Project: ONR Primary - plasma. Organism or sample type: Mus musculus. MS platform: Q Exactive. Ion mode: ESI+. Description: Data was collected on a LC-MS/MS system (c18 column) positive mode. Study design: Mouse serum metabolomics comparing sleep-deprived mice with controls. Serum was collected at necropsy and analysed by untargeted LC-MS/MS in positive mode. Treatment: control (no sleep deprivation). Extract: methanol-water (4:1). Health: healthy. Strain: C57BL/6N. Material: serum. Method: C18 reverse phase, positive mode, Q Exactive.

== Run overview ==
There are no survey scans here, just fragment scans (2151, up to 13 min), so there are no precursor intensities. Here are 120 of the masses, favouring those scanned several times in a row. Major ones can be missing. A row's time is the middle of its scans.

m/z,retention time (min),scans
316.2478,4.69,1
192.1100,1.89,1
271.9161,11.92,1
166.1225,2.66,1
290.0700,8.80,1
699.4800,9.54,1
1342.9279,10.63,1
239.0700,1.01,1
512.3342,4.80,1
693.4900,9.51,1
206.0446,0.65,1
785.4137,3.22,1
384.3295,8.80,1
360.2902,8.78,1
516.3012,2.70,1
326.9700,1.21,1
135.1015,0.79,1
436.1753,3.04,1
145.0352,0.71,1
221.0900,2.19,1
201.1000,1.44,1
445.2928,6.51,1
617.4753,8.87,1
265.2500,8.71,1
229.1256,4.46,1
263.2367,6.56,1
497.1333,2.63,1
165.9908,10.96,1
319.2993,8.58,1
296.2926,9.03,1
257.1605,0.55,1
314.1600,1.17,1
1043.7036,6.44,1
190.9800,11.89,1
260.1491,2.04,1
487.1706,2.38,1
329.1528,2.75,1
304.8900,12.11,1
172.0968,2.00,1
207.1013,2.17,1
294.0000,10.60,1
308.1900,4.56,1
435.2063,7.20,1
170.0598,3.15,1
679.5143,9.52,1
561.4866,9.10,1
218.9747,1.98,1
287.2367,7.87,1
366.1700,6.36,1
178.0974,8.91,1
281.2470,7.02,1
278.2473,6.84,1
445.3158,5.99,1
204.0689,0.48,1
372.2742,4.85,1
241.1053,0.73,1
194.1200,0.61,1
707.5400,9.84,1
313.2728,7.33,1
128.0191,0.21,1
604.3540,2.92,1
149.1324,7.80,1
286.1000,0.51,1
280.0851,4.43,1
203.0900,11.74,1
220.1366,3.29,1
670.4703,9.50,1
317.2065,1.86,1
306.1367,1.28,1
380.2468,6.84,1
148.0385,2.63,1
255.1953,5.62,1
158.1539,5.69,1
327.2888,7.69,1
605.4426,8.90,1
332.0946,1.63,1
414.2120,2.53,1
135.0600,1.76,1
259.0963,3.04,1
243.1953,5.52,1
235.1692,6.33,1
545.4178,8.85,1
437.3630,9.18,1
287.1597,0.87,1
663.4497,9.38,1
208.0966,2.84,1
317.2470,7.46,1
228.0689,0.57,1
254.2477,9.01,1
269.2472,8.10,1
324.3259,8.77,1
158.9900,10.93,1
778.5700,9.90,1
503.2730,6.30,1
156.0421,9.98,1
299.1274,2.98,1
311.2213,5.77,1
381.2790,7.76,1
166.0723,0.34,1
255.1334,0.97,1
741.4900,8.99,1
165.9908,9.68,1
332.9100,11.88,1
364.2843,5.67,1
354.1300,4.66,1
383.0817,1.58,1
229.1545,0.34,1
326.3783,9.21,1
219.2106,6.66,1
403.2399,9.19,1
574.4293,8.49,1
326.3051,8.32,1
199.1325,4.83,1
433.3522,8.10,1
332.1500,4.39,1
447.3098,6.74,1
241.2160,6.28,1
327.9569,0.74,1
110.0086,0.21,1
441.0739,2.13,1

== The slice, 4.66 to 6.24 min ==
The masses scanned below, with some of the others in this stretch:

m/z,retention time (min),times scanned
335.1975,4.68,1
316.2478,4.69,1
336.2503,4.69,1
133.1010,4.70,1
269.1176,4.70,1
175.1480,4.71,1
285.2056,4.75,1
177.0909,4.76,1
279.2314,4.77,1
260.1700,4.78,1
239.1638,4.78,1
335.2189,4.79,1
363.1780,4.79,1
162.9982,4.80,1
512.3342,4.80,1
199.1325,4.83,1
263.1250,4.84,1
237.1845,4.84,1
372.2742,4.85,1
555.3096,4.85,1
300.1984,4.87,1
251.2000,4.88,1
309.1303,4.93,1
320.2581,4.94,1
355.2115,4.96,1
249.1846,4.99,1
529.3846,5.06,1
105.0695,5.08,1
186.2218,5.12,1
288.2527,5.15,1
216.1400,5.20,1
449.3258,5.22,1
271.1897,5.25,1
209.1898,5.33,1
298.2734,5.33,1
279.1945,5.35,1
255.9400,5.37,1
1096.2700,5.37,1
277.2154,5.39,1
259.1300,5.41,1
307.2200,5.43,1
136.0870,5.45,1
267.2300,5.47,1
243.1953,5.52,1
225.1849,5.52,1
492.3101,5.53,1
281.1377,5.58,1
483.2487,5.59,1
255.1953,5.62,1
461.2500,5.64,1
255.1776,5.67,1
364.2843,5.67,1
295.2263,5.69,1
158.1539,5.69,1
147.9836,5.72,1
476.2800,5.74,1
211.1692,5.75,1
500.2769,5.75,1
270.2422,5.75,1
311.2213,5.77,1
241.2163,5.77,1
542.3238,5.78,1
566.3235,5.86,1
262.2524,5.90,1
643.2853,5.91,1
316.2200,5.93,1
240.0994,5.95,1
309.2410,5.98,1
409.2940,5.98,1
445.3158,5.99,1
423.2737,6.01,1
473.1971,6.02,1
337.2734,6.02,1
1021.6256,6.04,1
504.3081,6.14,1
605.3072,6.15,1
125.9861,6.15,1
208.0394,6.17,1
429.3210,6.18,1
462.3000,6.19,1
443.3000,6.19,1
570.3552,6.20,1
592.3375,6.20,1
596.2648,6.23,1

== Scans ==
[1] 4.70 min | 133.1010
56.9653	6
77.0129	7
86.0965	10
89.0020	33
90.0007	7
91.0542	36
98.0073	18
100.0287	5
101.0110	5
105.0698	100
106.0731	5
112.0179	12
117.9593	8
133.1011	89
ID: Ion formula C10H13+; adduct and structure open. (p = 1.00).
Fragment ions: 133.1011: C10H13+ precursor; 105.0698: C8H9+ (C2H4 lost); 91.0542: C7H7+ (C3H6 lost)

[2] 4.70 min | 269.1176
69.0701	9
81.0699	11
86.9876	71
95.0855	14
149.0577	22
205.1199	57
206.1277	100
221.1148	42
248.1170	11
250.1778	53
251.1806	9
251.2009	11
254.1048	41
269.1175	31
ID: Precursor loses CH4S to 221.1148. Fragments with one fitting formula: 95.0855 C7H11+, 81.0699 C6H9+, 69.0701 C5H9+. No confident formula. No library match.

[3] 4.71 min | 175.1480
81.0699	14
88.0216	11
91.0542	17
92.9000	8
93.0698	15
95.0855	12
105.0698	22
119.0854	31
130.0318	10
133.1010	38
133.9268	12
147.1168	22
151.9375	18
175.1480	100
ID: Ion formula C13H19+; adduct and structure open. (p = 1.00).
Fragment ions: 175.1480: C13H19+ precursor; 147.1168: C11H15+ (C2H4 lost); 133.1010: C10H13+ (C3H6 lost); 119.0854: C9H11+ (C4H8 lost); 105.0698: C8H9+ (C5H10 lost); 95.0855: C7H11+ (C6H8 lost); 93.0698: C7H9+ (C6H10 lost); 91.0542: C7H7+ (C6H12 lost); 81.0699: C6H9+ (C7H10 lost)
Structure candidates for C13H20O [M+H-H2O]+, most likely first: 2,5,5-trimethyl-1,3,6,7-tetrahydronaphthalen-2-ol, CC1(O)CC=C2C(=CCCC2(C)C)C1 (0.12); CC1=CC2=CC(O)CC(C)(C)C2CC1 (in silico) (0.03); none of these (0.85)

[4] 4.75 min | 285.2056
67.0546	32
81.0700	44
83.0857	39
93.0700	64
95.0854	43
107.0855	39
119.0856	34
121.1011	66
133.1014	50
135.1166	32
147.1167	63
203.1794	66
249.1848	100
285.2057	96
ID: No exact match. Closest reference: Nephromopsic acid, CCCCCCCCCCCCCC1OC(=O)C(C)C1C(=O)O ([M+H]+ 327.2530), shifted by -42.0470 (-C3H6). So [M+H]+ of C16H28O4. Reads as C3H6 fewer (shorter chain). The formula is firmer than the structure.
Fragment ions: 285.2057: C16H29O4+ precursor; 249.1848: C16H25O2+ (2 H2O lost); 203.1794: C15H23+; 147.1167: C11H15+; 135.1166: C10H15+; 133.1014: C10H13+; 121.1011: C9H13+; 119.0856: C9H11+; 107.0855: C8H11+; 95.0854: C7H11+; 93.0700: C7H9+; 83.0857: C6H11+; 81.0700: C6H9+; 67.0546: C5H7+

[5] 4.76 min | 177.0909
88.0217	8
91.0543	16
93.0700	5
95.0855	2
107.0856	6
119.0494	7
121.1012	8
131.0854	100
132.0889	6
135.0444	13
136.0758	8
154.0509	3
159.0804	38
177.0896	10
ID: Ion formula C11H13O2+; adduct and structure open. (p = 1.00).
Fragment ions: 177.0896: C11H13O2+ precursor; 159.0804: C11H11O+ (H2O lost); 135.0444: C8H7O2+ (C3H6 lost); 131.0854: C10H11+ (CH2O2 lost); 121.1012: C9H13+ (C2O2 lost); 119.0494: C8H7O+ (C3H6O lost); 107.0856: C8H11+ (C3H2O2 lost); 93.0700: C7H9+ (C4H4O2 lost); 91.0543: C7H7+ (C4H6O2 lost)

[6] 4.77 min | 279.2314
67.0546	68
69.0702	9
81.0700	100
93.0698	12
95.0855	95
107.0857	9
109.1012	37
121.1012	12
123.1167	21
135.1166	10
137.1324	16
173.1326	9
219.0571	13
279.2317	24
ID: Ion formula C18H31O2+; adduct and structure open. (p = 1.00). Class: Fatty Acyls.
Fragment ions: 279.2317: C18H31O2+ precursor; 137.1324: C10H17+; 135.1166: C10H15+; 123.1167: C9H15+; 121.1012: C9H13+; 109.1012: C8H13+; 107.0857: C8H11+; 95.0855: C7H11+; 93.0698: C7H9+; 81.0700: C6H9+; 69.0702: C5H9+; 67.0546: C5H7+

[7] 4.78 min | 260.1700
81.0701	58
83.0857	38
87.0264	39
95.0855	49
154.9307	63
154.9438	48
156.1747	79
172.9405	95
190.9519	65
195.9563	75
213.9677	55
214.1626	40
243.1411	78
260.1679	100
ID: Fragments with one fitting formula: 83.0857 C6H11+, 81.0701 C6H9+. No confident formula. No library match.

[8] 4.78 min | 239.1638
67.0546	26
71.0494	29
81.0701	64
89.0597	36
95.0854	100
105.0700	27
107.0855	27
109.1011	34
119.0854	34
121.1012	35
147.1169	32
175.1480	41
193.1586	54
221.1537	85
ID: Ion formula C14H23O3+; adduct and structure open. (p = 1.00).
Fragment ions: 221.1537: C14H21O2+ (H2O lost); 193.1586: C13H21O+ (CH2O2 lost); 175.1480: C13H19+ (CH2O2 + H2O lost); 147.1169: C11H15+ (C3H8O3 lost); 121.1012: C9H13+; 119.0854: C9H11+; 109.1011: C8H13+; 107.0855: C8H11+; 105.0700: C8H9+; 95.0854: C7H11+; 81.0701: C6H9+; 71.0494: C4H7O+; 67.0546: C5H7+

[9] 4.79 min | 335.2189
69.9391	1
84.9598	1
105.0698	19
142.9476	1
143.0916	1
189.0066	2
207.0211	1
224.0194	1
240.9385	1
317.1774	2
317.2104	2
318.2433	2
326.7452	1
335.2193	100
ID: Ion formula C18H32NaO4+; adduct and structure open. This ion alone may not settle the call. (p = 0.97).
Fragment ions: 335.2193: C18H32NaO4+ precursor; 105.0698: C8H9+

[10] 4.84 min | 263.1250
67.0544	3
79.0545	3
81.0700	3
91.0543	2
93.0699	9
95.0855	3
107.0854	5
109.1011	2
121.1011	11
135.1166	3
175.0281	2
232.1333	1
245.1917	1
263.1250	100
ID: Ion formula C13H20NaO4+; adduct and structure open. This ion alone may not settle the call. (p = 0.96).
Fragment ions: 263.1250: C13H20NaO4+ precursor; 135.1166: C10H15+; 121.1011: C9H13+; 109.1011: C8H13+; 107.0854: C8H11+; 95.0855: C7H11+; 93.0699: C7H9+; 91.0543: C7H7+; 81.0700: C6H9+; 79.0545: C6H7+; 67.0544: C5H7+

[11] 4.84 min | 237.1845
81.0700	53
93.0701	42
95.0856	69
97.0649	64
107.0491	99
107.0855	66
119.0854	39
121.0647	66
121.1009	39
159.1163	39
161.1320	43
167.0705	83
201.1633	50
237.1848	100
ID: Ion formula C15H25O2+; adduct and structure open. (p = 1.00).
Fragment ions: 237.1848: C15H25O2+ precursor; 201.1633: C15H21+ (2 H2O lost); 161.1320: C12H17+ (C3H8O2 lost); 159.1163: C12H15+; 121.1009: C9H13+; 121.0647: C8H9O+; 119.0854: C9H11+; 107.0855: C8H11+; 107.0491: C7H7O+; 97.0649: C6H9O+; 95.0856: C7H11+; 93.0701: C7H9+; 81.0700: C6H9+

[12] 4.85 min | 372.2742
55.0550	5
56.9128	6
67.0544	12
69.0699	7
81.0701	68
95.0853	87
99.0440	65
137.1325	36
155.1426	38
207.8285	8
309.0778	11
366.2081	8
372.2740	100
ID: Ion formula C20H38NO5+; adduct and structure open. (p = 0.99).
Fragment ions: 372.2740: C20H38NO5+ precursor; 155.1426: C10H19O+; 137.1325: C10H17+; 99.0440: C5H7O2+; 95.0853: C7H11+; 81.0701: C6H9+; 69.0699: C5H9+; 67.0544: C5H7+; 55.0550: C4H7+

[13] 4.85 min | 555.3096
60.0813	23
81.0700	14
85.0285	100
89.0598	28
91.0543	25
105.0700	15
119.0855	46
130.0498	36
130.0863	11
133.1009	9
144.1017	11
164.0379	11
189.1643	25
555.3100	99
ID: Formula candidates: C28H47N2O7S+, score 0.59. If C28H47N2O7S+: assigned ions: 189.1643 C14H21+, 164.0379 C5H10NO3S+, 144.1017 C7H14NO2+, 133.1009 C10H13+, 130.0863 C6H12NO2+, 130.0498 C5H8NO3+, 119.0855 C9H11+, 105.0700 C8H9+, 91.0543 C7H7+, 85.0285 C4H5O2+, 81.0700 C6H9+, 60.0813 C3H10N+. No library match.

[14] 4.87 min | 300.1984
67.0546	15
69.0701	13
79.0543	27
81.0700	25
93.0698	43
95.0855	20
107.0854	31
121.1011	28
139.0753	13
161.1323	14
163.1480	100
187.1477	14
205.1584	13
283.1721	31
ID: Ion formula C16H30NO2S+; adduct and structure open. (p = 0.93).
Fragment ions: 283.1721: C16H27O2S+ (NH3 lost); 205.1584: C14H21O+; 187.1477: C14H19+; 163.1480: C12H19+; 161.1323: C12H17+; 139.0753: C8H11O2+; 121.1011: C9H13+; 107.0854: C8H11+; 95.0855: C7H11+; 93.0698: C7H9+; 81.0700: C6H9+; 79.0543: C6H7+; 69.0701: C5H9+; 67.0546: C5H7+

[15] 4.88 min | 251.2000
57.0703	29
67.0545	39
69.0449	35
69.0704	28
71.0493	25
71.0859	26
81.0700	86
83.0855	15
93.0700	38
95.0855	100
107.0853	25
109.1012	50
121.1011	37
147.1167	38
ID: Ion formula C16H27O2+; adduct and structure open. (p = 1.00).
Fragment ions: 147.1167: C11H15+; 121.1011: C9H13+; 109.1012: C8H13+; 107.0853: C8H11+; 95.0855: C7H11+; 93.0700: C7H9+; 83.0855: C6H11+; 81.0700: C6H9+; 71.0859: C5H11+; 71.0493: C4H7O+; 69.0704: C5H9+; 67.0545: C5H7+; 57.0703: C4H9+

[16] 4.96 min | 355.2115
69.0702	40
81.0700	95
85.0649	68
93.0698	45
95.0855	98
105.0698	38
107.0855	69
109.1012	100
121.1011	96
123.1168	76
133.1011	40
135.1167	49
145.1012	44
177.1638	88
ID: Ion formula C19H31O6+; adduct and structure open. (p = 0.97).
Fragment ions: 177.1638: C13H21+; 145.1012: C11H13+; 135.1167: C10H15+; 133.1011: C10H13+; 123.1168: C9H15+; 121.1011: C9H13+; 109.1012: C8H13+; 107.0855: C8H11+; 105.0698: C8H9+; 95.0855: C7H11+; 93.0698: C7H9+; 85.0649: C5H9O+; 81.0700: C6H9+; 69.0702: C5H9+

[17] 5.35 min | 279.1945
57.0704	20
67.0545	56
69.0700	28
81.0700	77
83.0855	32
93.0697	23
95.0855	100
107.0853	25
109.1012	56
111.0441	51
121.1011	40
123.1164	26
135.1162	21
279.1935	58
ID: Ion formula C17H27O3+; adduct and structure open. (p = 0.99).
Fragment ions: 279.1935: C17H27O3+ precursor; 135.1162: C10H15+; 123.1164: C9H15+; 121.1011: C9H13+; 111.0441: C6H7O2+; 109.1012: C8H13+; 107.0853: C8H11+; 95.0855: C7H11+; 93.0697: C7H9+; 83.0855: C6H11+; 81.0700: C6H9+; 69.0700: C5H9+; 67.0545: C5H7+; 57.0704: C4H9+

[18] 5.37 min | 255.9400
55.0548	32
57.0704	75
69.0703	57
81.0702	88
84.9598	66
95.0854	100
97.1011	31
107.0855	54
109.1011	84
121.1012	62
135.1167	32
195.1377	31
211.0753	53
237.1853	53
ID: Fragments with one fitting formula: 55.0548 C4H7+. No confident formula. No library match.

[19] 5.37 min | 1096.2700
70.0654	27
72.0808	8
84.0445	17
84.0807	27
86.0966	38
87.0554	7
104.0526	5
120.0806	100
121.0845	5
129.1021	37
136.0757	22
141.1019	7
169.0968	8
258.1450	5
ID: Fragments with one fitting formula: 169.0968 C8H13N2O2+, 141.1019 C7H13N2O+, 136.0757 C8H10NO+, 129.1021 C6H13N2O+, 120.0806 C8H10N+, 87.0554 C3H7N2O+, 86.0966 C5H12N+, 84.0807 C5H10N+, 84.0445 C4H6NO+, 72.0808 C4H10N+, 70.0654 C4H8N+. Commonly read as 136.0757 (tyrosine immonium), 120.0806 (phenylalanine immonium), 86.0966 (leucine or isoleucine immonium), though other structures fit. No confident formula. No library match.

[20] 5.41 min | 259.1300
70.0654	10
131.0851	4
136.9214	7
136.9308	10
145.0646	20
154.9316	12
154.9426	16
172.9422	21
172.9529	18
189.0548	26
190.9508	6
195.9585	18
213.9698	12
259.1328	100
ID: Fragments with one fitting formula: 131.0851 C10H11+, 70.0654 C4H8N+. Commonly read as 70.0654 (proline immonium), though other structures fit. No confident formula. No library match.

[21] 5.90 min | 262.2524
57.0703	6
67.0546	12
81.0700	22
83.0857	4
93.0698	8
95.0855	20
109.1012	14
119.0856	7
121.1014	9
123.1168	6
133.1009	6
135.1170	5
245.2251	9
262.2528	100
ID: Ion formula C18H32N+; adduct and structure open. (p = 0.99).
Fragment ions: 262.2528: C18H32N+ precursor; 135.1170: C10H15+; 133.1009: C10H13+; 123.1168: C9H15+; 121.1014: C9H13+; 119.0856: C9H11+; 109.1012: C8H13+; 95.0855: C7H11+; 93.0698: C7H9+; 83.0857: C6H11+; 81.0700: C6H9+; 67.0546: C5H7+; 57.0703: C4H9+

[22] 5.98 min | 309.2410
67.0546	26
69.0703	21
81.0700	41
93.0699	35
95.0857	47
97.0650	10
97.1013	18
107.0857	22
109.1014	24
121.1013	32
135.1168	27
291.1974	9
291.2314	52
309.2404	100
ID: Precursor loses H2O to 291.2314. Fragments with one fitting formula: 135.1168 C10H15+, 121.1013 C9H13+, 109.1014 C8H13+, 107.0857 C8H11+, 97.1013 C7H13+, 97.0650 C6H9O+, 95.0857 C7H11+, 93.0699 C7H9+, 81.0700 C6H9+, 69.0703 C5H9+, 67.0546 C5H7+. No confident formula. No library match.

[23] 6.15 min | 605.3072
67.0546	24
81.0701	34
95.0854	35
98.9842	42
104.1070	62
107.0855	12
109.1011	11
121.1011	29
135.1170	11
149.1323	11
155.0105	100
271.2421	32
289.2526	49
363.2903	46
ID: Ion formula probably C29H50O11P+. (p = 0.71).
Fragment ions: 363.2903: C23H39O3+; 289.2526: C20H33O+; 271.2421: C20H31+; 155.0105: C3H8O5P+; 149.1323: C11H17+; 135.1170: C10H15+; 121.1011: C9H13+; 109.1011: C8H13+; 107.0855: C8H11+; 98.9842: H4O4P+; 95.0854: C7H11+; 81.0701: C6H9+; 67.0546: C5H7+

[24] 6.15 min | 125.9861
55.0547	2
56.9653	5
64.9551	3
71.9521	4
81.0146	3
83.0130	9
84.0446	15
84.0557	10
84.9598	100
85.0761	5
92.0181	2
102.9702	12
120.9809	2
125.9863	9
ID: Likely inorganic or metal-containing ion. A better scan would help confirm this. (p = 0.78)

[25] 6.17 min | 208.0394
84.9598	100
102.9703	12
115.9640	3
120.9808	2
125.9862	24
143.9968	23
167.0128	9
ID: Reads as calcium adduct ion (CaC7H10N3O2+). (p = 0.80)

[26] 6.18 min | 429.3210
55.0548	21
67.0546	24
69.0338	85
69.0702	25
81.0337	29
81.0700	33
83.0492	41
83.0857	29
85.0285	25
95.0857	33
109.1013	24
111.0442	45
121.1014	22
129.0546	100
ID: [M+H]+ of C24H44O6; a weak lead is Sorbitan monooleate, CCCCCCCCC=CCCCCCCCC(=O)OCC(O)C1OCC(O)C1O or something close to it. (p = 0.52). Class: Fatty Acyls.
Fragment ions: 129.0546: C6H9O3+; 121.1014: C9H13+; 111.0442: C6H7O2+; 109.1013: C8H13+; 95.0857: C7H11+; 85.0285: C4H5O2+; 83.0857: C6H11+; 83.0492: C5H7O+; 81.0700: C6H9+; 81.0337: C5H5O+; 69.0702: C5H9+; 69.0338: C4H5O+; 67.0546: C5H7+; 55.0548: C4H7+
Structure candidates for C24H44O6 [M+H]+, most likely first: Sorbitan monooleate, CCCCCCCCC=CCCCCCCCC(=O)OCC(O)C1OCC(O)C1O (0.38); CCCCCCCCC=CCCCCCCCC(=O)OC(CO)C1OCC(O)C1O (0.05); none of these (0.57)

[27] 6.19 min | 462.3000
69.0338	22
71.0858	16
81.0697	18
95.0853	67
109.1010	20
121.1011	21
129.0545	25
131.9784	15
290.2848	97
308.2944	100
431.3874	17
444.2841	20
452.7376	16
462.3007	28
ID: Tentatively the lipid LPE 18:1 (C23H46NO7P, [M+H-H2O]+). (p = 0.60).
Fragment ions: 462.3007: C23H45NO6P+ precursor; 308.2944: C20H38NO+; 290.2848: C20H36N+; 129.0545: C6H9O3+; 121.1011: C9H13+; 109.1010: C8H13+; 95.0853: C7H11+; 81.0697: C6H9+; 71.0858: C5H11+; 69.0338: C4H5O+

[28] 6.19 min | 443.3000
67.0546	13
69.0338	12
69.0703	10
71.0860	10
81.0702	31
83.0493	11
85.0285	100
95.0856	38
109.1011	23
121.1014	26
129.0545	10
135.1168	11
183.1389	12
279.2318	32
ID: Ion formula probably C24H43O7+. (p = 0.74).
Fragment ions: 279.2318: C18H31O2+; 183.1389: C11H19O2+; 135.1168: C10H15+; 129.0545: C6H9O3+; 121.1014: C9H13+; 109.1011: C8H13+; 95.0856: C7H11+; 85.0285: C4H5O2+; 83.0493: C5H7O+; 81.0702: C6H9+; 71.0860: C5H11+; 69.0703: C5H9+; 69.0338: C4H5O+; 67.0546: C5H7+

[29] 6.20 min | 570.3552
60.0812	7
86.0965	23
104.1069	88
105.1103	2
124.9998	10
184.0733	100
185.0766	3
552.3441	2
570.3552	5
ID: Level 3: LPC 22:5 | C30H52NO7P | [M+H]+.
Fragment ions: 570.3552: C30H53NO7P+ precursor; 184.0733: C5H15NO4P+; 124.9998: C2H6O4P+; 104.1069: C5H14NO+; 86.0965: C5H12N+; 60.0812: C3H10N+

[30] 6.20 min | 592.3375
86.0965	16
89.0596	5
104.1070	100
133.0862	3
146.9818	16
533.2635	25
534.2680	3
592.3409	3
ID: Elutes with scan 29, and the two masses fit one molecule, C30H52NO7P, as [M+H]+ there and [M+Na]+ here. Tentatively the lipid LPC 22:5 (C30H52NO7P, [M+Na]+). (p = 0.57).
Fragment ions: 592.3409: C30H52NNaO7P+ precursor; 533.2635: C27H43NaO7P+ (C3H9N lost); 146.9818: C2H5NaO4P+; 104.1070: C5H14NO+; 86.0965: C5H12N+

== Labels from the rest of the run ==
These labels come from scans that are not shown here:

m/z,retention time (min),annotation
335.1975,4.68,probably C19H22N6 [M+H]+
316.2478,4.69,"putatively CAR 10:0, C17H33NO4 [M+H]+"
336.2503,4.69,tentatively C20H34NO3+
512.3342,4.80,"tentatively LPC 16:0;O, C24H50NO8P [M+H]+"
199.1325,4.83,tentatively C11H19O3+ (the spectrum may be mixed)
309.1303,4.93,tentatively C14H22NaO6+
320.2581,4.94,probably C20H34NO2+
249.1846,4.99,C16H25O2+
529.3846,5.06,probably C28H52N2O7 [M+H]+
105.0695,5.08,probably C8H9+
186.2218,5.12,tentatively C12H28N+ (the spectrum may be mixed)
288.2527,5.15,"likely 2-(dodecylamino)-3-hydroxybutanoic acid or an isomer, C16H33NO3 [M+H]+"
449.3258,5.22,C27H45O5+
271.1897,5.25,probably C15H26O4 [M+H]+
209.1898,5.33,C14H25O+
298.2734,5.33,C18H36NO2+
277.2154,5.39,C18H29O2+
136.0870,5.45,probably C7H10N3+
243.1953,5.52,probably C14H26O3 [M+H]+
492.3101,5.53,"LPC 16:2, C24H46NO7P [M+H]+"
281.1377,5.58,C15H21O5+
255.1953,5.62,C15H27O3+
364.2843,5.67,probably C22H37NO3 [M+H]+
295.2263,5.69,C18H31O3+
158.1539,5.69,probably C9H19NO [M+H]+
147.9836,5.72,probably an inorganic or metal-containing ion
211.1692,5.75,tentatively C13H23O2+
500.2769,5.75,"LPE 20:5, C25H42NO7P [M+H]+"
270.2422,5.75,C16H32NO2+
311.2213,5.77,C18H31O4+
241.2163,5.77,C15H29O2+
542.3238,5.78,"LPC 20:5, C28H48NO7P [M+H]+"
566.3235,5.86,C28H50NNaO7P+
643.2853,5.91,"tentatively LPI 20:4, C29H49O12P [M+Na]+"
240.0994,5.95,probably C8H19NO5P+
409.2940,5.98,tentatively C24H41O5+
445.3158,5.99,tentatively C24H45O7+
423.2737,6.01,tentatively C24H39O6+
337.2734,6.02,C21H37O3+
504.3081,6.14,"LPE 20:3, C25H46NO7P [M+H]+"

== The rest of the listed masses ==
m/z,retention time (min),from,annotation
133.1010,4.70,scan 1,C10H13+
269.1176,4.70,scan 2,not assigned
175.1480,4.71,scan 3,C13H19+
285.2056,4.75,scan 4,probably C16H28O4 [M+H]+
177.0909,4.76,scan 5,C11H13O2+
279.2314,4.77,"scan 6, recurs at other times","C18H31O2+ (perhaps background, or a peak's tail)"
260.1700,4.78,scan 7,not assigned
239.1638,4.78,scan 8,C14H23O3+
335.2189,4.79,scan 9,probably C18H32NaO4+
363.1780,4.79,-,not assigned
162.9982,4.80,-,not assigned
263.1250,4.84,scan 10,probably C13H20NaO4+
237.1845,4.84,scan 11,C15H25O2+
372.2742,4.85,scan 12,C20H38NO5+
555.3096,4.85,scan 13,not assigned
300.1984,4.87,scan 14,C16H30NO2S+
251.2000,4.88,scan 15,C16H27O2+
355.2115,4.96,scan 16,C19H31O6+
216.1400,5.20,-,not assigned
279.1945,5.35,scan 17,C17H27O3+
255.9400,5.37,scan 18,not assigned
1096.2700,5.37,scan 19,not assigned
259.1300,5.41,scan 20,not assigned
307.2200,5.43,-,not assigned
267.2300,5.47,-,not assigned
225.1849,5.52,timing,probably [M+H-H2O]+ of the molecule that gives 243.1953 (C14H26O3)
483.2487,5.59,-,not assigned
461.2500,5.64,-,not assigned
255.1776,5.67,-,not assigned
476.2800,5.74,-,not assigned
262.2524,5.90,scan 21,C18H32N+
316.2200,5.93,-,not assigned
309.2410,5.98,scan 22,not assigned
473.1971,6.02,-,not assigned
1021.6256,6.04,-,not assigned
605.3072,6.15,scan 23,tentatively C29H50O11P+
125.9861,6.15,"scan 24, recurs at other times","probably an inorganic or metal-containing ion (perhaps background, or a peak's tail)"
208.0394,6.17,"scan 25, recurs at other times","probably a calcium adduct ion (perhaps background, or a peak's tail)"
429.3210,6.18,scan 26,"tentatively Sorbitan monooleate or an isomer, C24H44O6 [M+H]+, usually a lab contaminant"
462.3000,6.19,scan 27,"tentatively LPE 18:1, C23H46NO7P [M+H-H2O]+"
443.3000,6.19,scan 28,tentatively C24H43O7+
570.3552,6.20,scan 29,"LPC 22:5, C30H52NO7P [M+H]+"
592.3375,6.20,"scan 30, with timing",probably [M+Na]+ of the molecule that gives 570.3552 (LPC 22:5)
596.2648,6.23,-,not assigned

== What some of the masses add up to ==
- At 5.52 min, 2 masses probably come from one molecule, C14H26O3: 243.1953 [M+H]+ and 225.1849 [M+H-H2O]+.
- At 6.20 min, 2 masses probably come from one molecule, LPC 22:5 (C30H52NO7P): 570.3552 [M+H]+ and 592.3375 [M+Na]+.